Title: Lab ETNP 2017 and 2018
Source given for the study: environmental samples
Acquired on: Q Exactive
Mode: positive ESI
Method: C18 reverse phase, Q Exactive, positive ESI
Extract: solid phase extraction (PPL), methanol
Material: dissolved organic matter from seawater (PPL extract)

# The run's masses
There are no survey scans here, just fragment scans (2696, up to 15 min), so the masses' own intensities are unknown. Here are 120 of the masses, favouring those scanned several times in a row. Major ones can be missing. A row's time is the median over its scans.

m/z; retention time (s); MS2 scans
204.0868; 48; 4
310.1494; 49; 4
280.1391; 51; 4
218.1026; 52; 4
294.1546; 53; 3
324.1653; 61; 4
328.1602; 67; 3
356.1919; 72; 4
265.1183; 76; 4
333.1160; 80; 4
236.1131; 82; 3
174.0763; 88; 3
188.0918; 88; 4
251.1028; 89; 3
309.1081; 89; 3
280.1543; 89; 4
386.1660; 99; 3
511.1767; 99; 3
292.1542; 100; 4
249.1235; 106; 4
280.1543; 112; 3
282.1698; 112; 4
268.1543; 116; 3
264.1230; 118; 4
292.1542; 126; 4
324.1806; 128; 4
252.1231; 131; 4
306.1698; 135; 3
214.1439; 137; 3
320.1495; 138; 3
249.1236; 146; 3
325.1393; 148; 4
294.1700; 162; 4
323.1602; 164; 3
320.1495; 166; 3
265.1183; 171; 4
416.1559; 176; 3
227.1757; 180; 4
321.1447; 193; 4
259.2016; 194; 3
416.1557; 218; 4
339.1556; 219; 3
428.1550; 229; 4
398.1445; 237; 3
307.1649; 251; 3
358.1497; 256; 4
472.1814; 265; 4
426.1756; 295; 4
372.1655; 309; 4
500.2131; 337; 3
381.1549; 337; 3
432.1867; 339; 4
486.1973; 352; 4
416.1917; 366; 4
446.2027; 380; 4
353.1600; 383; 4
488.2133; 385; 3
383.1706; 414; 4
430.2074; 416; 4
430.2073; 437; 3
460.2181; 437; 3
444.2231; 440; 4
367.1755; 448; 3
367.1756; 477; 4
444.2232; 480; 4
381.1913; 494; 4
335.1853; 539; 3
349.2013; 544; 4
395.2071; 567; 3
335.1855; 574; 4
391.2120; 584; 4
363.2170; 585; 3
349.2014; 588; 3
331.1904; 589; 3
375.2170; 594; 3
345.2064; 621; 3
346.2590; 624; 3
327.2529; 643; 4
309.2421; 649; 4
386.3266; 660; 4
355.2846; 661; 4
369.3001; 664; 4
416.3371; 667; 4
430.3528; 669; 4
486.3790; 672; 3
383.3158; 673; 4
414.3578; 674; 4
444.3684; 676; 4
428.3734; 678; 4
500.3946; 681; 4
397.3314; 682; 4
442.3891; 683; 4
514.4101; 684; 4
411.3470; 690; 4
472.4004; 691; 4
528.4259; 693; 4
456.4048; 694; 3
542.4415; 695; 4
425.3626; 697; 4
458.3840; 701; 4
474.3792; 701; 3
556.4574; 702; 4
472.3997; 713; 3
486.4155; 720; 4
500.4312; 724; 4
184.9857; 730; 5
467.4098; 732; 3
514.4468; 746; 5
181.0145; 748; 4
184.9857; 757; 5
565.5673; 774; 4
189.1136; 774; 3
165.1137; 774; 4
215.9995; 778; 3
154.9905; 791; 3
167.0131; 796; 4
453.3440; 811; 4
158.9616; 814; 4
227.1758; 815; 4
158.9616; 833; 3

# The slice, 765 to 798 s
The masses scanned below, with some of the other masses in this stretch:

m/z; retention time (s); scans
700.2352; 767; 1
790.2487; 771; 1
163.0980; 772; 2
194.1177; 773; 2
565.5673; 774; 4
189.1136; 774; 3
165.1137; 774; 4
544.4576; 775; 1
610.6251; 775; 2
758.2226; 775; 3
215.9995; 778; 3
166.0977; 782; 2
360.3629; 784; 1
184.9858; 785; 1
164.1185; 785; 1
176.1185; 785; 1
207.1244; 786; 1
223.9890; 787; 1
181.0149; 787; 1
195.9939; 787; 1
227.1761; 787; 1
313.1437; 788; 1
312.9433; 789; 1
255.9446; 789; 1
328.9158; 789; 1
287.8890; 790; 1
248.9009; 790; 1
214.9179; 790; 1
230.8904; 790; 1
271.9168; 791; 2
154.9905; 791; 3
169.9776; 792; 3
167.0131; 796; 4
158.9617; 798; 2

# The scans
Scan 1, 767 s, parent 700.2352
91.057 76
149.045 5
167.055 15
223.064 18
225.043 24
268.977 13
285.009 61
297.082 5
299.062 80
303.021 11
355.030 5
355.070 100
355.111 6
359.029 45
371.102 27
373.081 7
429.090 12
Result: Reads as siloxane background ion.

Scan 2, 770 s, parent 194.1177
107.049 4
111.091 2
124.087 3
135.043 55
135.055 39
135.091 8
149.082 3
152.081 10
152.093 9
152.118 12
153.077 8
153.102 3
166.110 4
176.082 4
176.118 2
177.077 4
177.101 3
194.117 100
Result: Ion formula probably C11H16NO2+.

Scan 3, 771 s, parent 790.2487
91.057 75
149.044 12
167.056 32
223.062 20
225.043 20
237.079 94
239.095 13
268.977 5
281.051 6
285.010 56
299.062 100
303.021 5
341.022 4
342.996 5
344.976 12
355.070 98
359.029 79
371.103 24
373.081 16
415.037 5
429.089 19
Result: Reads as siloxane background ion.

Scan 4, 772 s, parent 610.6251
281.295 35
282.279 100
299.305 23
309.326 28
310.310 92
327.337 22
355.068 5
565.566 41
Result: Formula candidates: C38H80N3O2+, score 0.83. If right, neutral C38H79N3O2, [M+H]+. If C38H80N3O2+: peaks explained: 565.566 C36H73N2O2+, 327.337 C20H43N2O+, 310.310 C20H40NO+, 309.326 C20H41N2+, 299.305 C18H39N2O+, 282.279 C18H36NO+, 281.295 C18H37N2+. Neutral losses: C2H7N to 565.566.

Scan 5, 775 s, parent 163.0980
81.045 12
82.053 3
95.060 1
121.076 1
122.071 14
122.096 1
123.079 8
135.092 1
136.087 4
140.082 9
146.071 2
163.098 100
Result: The ion is C8H11N4+.
Peak formulas, by exact mass: 81.045 C4H5N2+; 95.060 C5H7N2+; 121.076 C7H9N2+; 122.071 C6H8N3+; 123.079 C6H9N3+•; 136.087 C7H10N3+; 146.071 C8H8N3+; 163.098 C8H11N4+ precursor

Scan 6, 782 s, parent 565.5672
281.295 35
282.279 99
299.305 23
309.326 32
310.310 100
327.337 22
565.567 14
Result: Likely N-[2-(hexadecanoylamino)ethyl]octadecanamide, CCCCCCCCCCCCCCCCCC(=O)NCCNC(=O)CCCCCCCCCCCCCCC or a close isomer (C36H72N2O2, [M+H]+). Class: Fatty Acyls.
Peak formulas, by exact mass: 281.295 C18H37N2+; 282.279 C18H36NO+; 299.305 C18H39N2O+; 309.326 C20H41N2+; 310.310 C20H40NO+; 327.337 C20H43N2O+; 565.567 C36H73N2O2+ precursor

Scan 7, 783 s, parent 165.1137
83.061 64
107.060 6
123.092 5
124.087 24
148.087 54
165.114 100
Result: The ion is C8H13N4+.
Peak formulas, by exact mass: 83.061 C4H7N2+; 107.060 C6H7N2+; 123.092 C7H11N2+; 124.087 C6H10N3+; 148.087 C8H10N3+; 165.114 C8H13N4+ precursor

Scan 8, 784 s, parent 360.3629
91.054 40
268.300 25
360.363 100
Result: Cetalkonium, CCCCCCCCCCCCCCCC[N+](C)(C)Cc1ccccc1 or a close isomer (C25H46N, [M]+). Class: Benzene and substituted derivatives.
Peak formulas, by exact mass: 91.054 C7H7+; 268.300 C18H38N+; 360.363 C25H46N+ precursor

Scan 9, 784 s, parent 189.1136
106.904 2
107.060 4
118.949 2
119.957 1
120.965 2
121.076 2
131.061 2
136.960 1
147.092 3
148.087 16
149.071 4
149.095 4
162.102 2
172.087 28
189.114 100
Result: The ion is C10H13N4+.
Peak formulas, by exact mass: 107.060 C6H7N2+; 121.076 C7H9N2+; 131.061 C8H7N2+; 147.092 C9H11N2+; 148.087 C8H10N3+; 149.095 C8H11N3+•; 162.102 C9H12N3+; 172.087 C10H10N3+; 189.114 C10H13N4+ precursor

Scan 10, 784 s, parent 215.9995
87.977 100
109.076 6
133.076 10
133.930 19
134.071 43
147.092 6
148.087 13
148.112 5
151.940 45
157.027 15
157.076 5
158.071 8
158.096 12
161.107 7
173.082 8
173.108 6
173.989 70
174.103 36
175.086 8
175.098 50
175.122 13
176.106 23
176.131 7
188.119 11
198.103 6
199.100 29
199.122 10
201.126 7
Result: Neutral losses: C2H2O to 173.989.

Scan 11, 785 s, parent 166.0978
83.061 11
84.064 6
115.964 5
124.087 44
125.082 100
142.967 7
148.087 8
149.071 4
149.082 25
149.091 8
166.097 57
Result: Likely formula C8H11N3O ([M+H]+, ion C8H12N3O+).

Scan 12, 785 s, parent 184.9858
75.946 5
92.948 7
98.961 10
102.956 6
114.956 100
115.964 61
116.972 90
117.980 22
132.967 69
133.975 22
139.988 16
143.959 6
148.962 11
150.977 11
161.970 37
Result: Reads as inorganic or metal-containing ion.

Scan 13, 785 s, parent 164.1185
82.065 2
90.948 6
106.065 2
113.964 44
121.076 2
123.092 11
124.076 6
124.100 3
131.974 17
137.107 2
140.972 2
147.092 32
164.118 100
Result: Ion formula probably C9H14N3+.

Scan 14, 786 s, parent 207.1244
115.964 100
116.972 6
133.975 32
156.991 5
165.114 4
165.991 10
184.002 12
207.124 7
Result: The ion is C10H15N4O+. A better scan would help confirm this. Some main peaks are unassigned, so the spectrum may be mixed.

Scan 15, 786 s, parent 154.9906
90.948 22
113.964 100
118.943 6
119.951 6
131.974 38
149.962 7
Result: Reads as inorganic or metal-containing ion.

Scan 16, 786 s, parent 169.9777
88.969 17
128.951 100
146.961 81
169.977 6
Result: Reads as inorganic or metal-containing ion.

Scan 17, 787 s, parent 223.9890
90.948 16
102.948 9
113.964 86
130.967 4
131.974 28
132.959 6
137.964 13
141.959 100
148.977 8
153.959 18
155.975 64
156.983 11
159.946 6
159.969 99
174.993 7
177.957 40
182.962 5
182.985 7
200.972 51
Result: Reads as inorganic or metal-containing ion.

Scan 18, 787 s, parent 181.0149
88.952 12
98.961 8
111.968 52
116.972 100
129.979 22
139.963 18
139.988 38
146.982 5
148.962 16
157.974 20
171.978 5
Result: Reads as inorganic or metal-containing ion.

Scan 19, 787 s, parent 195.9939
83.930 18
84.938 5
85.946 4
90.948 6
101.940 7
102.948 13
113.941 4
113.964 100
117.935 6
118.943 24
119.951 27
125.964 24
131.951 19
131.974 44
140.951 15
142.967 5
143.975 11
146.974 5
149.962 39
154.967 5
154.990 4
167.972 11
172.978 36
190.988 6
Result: Reads as inorganic or metal-containing ion.

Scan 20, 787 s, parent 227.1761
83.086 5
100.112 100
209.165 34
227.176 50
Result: Likely formula C12H22N2O2 ([M+H]+, ion C12H23N2O2+).
Candidates for C12H22N2O2 [M+H]+, with the chance of each: 37% 1,8-diazacyclotetradecane-2,7-dione, O=C1CCCCC(=O)NCCCCCCN1; 63% not listed
Peak formulas, by exact mass: 83.086 C6H11+; 100.112 C6H14N+; 209.165 C12H21N2O+; 227.176 C12H23N2O2+ precursor

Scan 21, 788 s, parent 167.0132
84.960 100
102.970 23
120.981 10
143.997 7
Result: Reads as inorganic or metal-containing ion.

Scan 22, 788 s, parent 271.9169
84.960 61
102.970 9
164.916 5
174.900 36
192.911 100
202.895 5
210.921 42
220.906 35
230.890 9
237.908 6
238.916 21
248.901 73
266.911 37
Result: Reads as inorganic or metal-containing ion.

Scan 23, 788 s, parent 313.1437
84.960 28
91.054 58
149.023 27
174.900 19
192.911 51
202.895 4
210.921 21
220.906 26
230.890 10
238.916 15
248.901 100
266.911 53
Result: Benzyl butyl phthalate, CCCCOC(=O)c1ccccc1C(=O)OCc1ccccc1 or a close isomer (C19H20O4, [M+H]+). Some main peaks are unassigned, so the spectrum may be mixed.

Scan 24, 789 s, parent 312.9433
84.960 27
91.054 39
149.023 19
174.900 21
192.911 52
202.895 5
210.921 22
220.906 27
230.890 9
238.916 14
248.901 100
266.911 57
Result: Reads as inorganic or metal-containing ion.

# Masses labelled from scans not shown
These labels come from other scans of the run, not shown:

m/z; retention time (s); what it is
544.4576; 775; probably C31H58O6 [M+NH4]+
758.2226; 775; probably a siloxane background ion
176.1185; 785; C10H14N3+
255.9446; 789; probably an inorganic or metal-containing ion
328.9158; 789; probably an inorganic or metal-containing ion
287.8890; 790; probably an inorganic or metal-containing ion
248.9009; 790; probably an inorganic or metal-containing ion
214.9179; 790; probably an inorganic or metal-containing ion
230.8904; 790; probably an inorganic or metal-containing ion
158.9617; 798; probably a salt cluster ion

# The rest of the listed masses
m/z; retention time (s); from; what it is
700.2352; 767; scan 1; probably a siloxane background ion
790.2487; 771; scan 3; probably a siloxane background ion
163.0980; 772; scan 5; C8H11N4+
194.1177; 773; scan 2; tentatively C11H16NO2+
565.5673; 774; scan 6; likely N-[2-(hexadecanoylamino)ethyl]octadecanamide or an isomer, C36H72N2O2 [M+H]+, usually a lab contaminant
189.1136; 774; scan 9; C10H13N4+
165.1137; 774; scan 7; C8H13N4+
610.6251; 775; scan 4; unlabelled
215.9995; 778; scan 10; unlabelled
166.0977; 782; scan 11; probably C8H11N3O [M+H]+
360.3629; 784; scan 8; Cetalkonium or an isomer, C25H46N [M]+, usually a lab contaminant
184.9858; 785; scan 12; probably an inorganic or metal-containing ion
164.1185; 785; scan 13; tentatively C9H14N3+
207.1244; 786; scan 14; probably C10H15N4O+ (the spectrum may be mixed)
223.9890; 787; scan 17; probably an inorganic or metal-containing ion
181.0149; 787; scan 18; probably an inorganic or metal-containing ion
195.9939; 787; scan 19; probably an inorganic or metal-containing ion
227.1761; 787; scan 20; probably C12H22N2O2 [M+H]+
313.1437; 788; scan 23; likely Benzyl butyl phthalate or an isomer, C19H20O4 [M+H]+ (the spectrum may be mixed), usually a lab contaminant
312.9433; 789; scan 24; probably an inorganic or metal-containing ion
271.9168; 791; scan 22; probably an inorganic or metal-containing ion
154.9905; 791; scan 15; probably an inorganic or metal-containing ion
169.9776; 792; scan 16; probably an inorganic or metal-containing ion
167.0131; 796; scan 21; probably an inorganic or metal-containing ion